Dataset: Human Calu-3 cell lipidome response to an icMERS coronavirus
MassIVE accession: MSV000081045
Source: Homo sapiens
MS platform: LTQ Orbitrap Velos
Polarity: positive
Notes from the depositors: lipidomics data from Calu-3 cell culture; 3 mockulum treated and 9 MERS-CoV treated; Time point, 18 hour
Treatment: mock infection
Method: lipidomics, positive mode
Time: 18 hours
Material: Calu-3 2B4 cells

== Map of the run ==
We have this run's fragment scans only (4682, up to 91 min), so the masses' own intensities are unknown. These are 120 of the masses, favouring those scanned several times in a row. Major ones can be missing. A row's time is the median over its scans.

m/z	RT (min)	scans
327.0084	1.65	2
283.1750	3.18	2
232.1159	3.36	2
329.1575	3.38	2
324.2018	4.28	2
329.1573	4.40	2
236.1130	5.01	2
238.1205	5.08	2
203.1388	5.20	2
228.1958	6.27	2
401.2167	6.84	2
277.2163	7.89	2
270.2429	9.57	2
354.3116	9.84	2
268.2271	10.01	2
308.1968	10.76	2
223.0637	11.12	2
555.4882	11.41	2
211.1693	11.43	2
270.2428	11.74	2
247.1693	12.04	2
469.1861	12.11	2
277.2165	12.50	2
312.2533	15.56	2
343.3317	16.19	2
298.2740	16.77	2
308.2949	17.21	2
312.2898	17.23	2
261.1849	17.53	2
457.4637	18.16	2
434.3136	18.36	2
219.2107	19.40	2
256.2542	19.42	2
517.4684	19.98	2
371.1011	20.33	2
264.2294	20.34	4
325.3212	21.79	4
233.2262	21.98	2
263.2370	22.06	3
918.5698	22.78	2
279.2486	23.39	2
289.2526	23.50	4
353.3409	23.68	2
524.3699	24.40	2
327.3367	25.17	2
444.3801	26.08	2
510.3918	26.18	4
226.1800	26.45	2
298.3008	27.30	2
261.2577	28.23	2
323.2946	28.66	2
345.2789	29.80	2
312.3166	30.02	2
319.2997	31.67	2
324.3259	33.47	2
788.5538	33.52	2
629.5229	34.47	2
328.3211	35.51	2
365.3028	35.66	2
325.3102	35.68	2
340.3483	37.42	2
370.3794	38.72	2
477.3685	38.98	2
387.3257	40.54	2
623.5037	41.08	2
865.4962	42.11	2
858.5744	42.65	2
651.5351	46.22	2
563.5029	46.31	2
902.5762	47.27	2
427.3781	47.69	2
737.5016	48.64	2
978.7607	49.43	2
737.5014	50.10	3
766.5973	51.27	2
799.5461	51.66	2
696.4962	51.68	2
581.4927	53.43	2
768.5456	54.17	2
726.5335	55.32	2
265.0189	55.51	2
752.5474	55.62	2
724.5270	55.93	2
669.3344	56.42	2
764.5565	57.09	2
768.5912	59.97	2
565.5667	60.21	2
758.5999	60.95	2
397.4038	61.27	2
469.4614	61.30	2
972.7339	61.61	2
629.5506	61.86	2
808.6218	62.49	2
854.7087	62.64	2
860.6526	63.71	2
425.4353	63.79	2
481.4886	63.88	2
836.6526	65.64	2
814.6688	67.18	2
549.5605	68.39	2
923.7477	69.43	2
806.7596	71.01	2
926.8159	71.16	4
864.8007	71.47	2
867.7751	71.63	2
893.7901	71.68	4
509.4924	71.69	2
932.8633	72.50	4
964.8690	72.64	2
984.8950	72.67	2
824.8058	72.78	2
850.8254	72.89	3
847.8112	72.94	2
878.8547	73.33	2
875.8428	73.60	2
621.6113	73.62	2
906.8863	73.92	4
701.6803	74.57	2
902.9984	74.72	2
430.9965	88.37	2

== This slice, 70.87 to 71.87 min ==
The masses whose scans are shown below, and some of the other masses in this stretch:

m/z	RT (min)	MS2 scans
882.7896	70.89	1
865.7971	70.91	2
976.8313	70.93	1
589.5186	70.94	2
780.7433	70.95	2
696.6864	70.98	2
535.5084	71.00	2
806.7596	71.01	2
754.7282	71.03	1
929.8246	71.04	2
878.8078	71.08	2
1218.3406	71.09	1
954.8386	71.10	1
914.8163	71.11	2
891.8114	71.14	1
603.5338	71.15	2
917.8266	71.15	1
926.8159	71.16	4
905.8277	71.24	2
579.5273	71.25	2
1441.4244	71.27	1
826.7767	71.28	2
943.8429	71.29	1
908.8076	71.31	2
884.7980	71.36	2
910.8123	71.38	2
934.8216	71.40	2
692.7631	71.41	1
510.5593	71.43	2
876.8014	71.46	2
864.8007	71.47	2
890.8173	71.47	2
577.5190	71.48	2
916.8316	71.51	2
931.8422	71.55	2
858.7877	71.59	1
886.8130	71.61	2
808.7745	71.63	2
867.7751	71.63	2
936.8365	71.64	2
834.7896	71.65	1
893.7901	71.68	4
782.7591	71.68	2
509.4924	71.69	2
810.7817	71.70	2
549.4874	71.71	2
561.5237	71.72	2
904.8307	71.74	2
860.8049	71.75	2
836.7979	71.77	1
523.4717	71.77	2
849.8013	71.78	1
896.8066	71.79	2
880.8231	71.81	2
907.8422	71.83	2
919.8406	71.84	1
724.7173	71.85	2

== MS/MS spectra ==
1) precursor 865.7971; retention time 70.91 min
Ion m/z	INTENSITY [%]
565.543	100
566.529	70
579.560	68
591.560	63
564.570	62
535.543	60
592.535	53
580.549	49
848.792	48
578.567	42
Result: Tentative composition C53H105N2O6+. This ion alone may not settle the call.

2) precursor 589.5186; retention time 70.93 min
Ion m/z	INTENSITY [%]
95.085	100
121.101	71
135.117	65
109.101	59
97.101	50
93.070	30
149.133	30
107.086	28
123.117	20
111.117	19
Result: Peaks explained: 135.117 C10H15+, 121.101 C9H13+, 109.101 C8H13+, 95.085 C7H11+. The ion is C38H69O4+. Likely class: Glycerolipids.

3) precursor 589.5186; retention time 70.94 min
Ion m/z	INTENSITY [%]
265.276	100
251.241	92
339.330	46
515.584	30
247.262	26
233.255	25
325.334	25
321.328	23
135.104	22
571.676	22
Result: The ion is C38H69O4+. This scan alone may not settle the call.

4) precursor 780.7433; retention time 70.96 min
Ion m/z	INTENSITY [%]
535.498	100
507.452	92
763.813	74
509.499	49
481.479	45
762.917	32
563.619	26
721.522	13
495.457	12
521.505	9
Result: Tentative composition C49H98NO5+.

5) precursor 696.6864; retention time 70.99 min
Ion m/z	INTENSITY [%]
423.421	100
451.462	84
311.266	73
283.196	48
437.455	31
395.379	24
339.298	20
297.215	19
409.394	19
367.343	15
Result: Tentative composition C44H90NO4+.

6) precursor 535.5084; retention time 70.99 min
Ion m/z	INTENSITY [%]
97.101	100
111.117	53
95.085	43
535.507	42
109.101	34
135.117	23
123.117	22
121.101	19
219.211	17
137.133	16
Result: Fragment formulas: 111.117 C8H15+, 109.101 C8H13+, 97.101 C7H13+, 95.085 C7H11+. Tentative composition C35H67O3+.

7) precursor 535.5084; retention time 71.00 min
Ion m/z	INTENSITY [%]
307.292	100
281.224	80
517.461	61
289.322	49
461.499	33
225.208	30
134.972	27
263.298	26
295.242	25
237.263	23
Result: Formula: undetermined. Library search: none.

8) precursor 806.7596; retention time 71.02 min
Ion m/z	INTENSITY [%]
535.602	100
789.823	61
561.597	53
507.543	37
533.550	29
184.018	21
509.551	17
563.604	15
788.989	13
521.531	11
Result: Fragment formulas: 561.597 C39H77O+, 521.531 C35H69O2+. Tentative composition C51H100NO5+.

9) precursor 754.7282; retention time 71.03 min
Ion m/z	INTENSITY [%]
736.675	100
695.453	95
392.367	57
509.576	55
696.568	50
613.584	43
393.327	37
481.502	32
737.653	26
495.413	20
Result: Tentative composition C47H96NO5+. This scan alone may not settle the call.

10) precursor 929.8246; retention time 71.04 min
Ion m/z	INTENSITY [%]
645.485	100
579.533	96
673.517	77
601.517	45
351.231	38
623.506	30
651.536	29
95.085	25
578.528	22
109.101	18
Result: Tentative composition C58H109N2O6+. This ion alone may not settle the call.

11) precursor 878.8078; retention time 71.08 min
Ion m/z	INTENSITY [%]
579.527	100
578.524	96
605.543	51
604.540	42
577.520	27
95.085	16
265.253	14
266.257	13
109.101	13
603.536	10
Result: By mass alone: 109.101 C8H13+, 95.085 C7H11+. Formula: undetermined. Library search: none.

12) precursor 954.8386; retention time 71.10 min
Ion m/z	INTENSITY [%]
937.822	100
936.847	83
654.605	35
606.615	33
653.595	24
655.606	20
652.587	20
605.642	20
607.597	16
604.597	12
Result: Tentative composition C61H110NO6+. The selected precursor is its M+2 isotope peak.

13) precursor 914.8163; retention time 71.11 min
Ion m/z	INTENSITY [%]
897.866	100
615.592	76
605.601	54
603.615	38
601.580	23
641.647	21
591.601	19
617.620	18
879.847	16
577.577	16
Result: Tentative composition C58H108NO6+. This scan alone may not settle the call.

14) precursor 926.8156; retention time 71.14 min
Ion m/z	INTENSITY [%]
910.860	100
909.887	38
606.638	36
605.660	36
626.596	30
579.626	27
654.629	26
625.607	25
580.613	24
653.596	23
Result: The ion is C59H108NO6+. This scan alone may not settle the call.

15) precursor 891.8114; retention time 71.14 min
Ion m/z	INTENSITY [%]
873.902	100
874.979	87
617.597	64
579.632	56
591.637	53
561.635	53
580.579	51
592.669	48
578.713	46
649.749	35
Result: Tentative composition C55H107N2O6+. This ion alone may not settle the call.

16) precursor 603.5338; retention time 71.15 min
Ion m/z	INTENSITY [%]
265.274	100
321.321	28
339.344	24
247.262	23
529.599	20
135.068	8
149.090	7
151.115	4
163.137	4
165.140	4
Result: The ion is C39H71O4+. This scan alone may not settle the call.

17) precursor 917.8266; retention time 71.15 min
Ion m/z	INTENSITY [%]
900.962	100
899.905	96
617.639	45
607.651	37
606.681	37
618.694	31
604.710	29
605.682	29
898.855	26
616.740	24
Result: Tentative composition C57H109N2O6+. This scan alone may not settle the call.

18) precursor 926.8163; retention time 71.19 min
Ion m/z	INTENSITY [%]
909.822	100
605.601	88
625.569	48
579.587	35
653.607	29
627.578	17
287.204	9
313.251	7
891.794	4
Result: Fragment formulas: 653.607 C41H81O5+, 605.601 C44H77+, 579.587 C42H75+. Tentative composition C59H108NO6+.

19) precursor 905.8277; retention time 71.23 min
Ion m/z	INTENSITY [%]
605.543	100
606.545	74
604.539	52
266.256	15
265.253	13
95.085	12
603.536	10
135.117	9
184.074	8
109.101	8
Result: Tentative composition C56H109N2O6+. This ion alone may not settle the call.

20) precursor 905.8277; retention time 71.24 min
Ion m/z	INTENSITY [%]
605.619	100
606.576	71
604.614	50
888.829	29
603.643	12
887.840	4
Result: Tentative composition C56H109N2O6+. This ion alone may not settle the call.

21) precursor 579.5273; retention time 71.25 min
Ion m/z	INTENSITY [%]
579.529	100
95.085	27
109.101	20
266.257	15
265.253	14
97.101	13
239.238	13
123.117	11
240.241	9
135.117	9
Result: By mass alone: 135.117 C10H15+, 123.117 C9H15+, 109.101 C8H13+, 97.101 C7H13+, 95.085 C7H11+. Formula: undetermined. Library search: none.

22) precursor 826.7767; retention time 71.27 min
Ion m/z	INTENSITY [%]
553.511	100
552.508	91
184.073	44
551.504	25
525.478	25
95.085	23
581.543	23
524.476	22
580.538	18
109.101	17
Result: By mass alone: 109.101 C8H13+, 95.085 C7H11+. Formula: undetermined. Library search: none.

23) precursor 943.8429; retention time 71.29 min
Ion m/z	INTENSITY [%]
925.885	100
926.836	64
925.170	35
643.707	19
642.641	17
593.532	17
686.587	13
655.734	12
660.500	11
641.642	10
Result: Tentative composition C59H111N2O6+. This ion alone may not settle the call.

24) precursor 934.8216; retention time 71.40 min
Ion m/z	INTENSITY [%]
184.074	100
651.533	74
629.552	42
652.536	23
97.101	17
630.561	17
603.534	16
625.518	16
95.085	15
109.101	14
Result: By mass alone: 109.101 C8H13+, 97.101 C7H13+, 95.085 C7H11+. Formula: undetermined. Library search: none.

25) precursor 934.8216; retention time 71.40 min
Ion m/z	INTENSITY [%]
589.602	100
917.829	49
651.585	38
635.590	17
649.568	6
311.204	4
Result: Tentative composition C61H108NO5+. This scan alone may not settle the call.

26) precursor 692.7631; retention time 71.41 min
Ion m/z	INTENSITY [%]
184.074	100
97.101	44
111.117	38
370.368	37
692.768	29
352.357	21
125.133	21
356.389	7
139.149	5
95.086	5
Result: By mass alone: 125.133 C9H17+, 111.117 C8H15+, 97.101 C7H13+. Formula: undetermined. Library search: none.

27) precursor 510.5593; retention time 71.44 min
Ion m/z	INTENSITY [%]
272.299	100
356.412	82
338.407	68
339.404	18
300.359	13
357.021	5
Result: The ion is C34H72NO+. This scan alone may not settle the call. Much of the strong signal is not assigned to this ion.

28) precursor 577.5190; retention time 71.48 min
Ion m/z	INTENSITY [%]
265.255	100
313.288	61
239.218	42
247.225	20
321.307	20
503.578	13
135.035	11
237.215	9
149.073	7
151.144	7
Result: Tentative composition C37H69O4+.

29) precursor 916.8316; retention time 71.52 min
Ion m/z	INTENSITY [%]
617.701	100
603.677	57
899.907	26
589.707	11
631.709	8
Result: Tentative composition C58H110NO6+. This scan alone may not settle the call.

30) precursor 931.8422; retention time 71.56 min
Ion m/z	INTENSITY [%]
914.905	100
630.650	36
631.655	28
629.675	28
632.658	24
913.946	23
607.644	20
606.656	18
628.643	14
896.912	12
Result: Tentative composition C58H111N2O6+. This ion alone may not settle the call.

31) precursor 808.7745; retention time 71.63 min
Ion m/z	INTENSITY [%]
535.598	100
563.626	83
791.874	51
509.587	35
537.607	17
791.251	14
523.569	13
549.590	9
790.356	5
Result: Tentative composition C51H102NO5+. This scan alone may not settle the call.

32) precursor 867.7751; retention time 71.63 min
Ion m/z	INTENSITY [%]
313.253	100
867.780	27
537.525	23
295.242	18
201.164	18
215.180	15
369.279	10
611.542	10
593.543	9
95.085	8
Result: By mass alone: 95.085 C7H11+. Formula: undetermined. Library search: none.

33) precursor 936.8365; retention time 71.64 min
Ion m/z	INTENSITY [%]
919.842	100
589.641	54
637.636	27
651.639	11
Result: Tentative composition C61H110NO5+. This scan alone may not settle the call.

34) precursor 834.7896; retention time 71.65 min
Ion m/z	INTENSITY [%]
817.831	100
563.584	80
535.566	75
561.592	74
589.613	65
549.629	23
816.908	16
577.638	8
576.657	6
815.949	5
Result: Tentative composition C53H104NO5+. This scan alone may not settle the call.

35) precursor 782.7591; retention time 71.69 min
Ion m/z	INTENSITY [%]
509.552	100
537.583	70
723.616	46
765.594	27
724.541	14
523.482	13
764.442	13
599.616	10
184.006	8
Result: Tentative composition C49H100NO5+.

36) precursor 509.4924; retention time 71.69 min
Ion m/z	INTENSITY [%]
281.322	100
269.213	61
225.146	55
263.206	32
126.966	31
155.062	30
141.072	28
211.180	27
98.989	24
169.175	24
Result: Tentative composition C33H65O3+. This scan alone may not settle the call. Much of the strong signal is not assigned to this ion.

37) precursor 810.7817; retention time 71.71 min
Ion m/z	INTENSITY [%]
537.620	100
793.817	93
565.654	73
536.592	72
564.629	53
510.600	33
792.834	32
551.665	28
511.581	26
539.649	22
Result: Tentative composition C51H102NO5+. The selected precursor is its M+2 isotope peak.

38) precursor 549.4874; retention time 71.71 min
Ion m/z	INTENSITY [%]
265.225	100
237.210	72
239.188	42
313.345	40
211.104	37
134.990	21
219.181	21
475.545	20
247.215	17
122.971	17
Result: The ion is C35H65O4+. This scan alone may not settle the call.

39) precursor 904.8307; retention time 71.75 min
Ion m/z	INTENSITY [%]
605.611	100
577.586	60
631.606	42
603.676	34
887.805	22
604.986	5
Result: Precursor loses NH3 to 887.805. Tentative composition C57H110NO6+. This scan alone may not settle the call.

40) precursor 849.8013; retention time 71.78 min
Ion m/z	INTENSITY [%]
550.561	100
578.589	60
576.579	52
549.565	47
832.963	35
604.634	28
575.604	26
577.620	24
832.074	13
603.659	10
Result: Tentative composition C53H105N2O5+. This ion alone may not settle the call.

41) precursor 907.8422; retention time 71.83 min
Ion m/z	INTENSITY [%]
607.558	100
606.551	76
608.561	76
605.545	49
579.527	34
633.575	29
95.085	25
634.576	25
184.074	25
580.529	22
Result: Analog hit: TG 52:1 | [M+NH4]+ | delta +29.0265 | +CH3N. (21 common, 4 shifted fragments) That gives C56H107NO6 ([M+NH4]+). The link is tentative.

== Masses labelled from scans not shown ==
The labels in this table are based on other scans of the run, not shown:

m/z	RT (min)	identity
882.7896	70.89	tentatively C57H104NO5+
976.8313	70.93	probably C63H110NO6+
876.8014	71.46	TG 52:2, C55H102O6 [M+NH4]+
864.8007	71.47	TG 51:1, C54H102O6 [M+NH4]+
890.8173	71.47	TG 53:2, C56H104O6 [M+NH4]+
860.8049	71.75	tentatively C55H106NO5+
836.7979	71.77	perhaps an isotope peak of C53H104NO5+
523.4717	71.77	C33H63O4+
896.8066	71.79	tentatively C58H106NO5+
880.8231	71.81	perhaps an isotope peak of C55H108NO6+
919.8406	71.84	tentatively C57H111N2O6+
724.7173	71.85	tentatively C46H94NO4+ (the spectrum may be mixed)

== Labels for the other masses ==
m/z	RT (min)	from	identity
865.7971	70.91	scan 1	tentatively C53H105N2O6+
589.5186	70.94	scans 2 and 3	C38H69O4+
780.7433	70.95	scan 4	tentatively C49H98NO5+
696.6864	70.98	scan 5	tentatively C44H90NO4+
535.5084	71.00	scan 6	tentatively C35H67O3+
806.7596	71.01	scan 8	tentatively C51H100NO5+
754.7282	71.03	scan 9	tentatively C47H96NO5+
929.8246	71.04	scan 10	tentatively C58H109N2O6+
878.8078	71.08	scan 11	not assigned
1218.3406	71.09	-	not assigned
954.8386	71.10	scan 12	perhaps an isotope peak of C61H110NO6+
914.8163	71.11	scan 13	tentatively C58H108NO6+
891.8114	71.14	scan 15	tentatively C55H107N2O6+
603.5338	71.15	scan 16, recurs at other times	probably C39H71O4+ (perhaps background, or a peak's tail)
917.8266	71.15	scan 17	tentatively C57H109N2O6+
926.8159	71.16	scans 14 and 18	probably C59H108NO6+
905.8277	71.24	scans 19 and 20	tentatively C56H109N2O6+
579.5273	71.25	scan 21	not assigned
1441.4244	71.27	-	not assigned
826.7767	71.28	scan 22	not assigned
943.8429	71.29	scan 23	tentatively C59H111N2O6+
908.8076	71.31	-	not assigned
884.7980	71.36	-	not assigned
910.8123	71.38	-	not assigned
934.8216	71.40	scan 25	tentatively C61H108NO5+
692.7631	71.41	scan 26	not assigned
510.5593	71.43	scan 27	probably C34H72NO+ (the spectrum may be mixed)
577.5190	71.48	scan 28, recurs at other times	tentatively C37H69O4+ (perhaps background, or a peak's tail)
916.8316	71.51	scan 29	tentatively C58H110NO6+
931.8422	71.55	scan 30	tentatively C58H111N2O6+
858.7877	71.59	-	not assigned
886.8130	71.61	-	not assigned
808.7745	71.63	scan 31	tentatively C51H102NO5+
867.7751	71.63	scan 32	not assigned
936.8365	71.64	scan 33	tentatively C61H110NO5+
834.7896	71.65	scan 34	tentatively C53H104NO5+
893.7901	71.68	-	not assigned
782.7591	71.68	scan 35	tentatively C49H100NO5+
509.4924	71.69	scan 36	tentatively C33H65O3+ (the spectrum may be mixed)
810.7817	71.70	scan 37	perhaps an isotope peak of C51H102NO5+
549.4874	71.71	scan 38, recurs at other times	probably C35H65O4+ (perhaps background, or a peak's tail)
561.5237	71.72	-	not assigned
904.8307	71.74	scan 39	tentatively C57H110NO6+
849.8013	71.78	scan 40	tentatively C53H105N2O5+
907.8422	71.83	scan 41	probably C56H107NO6 [M+NH4]+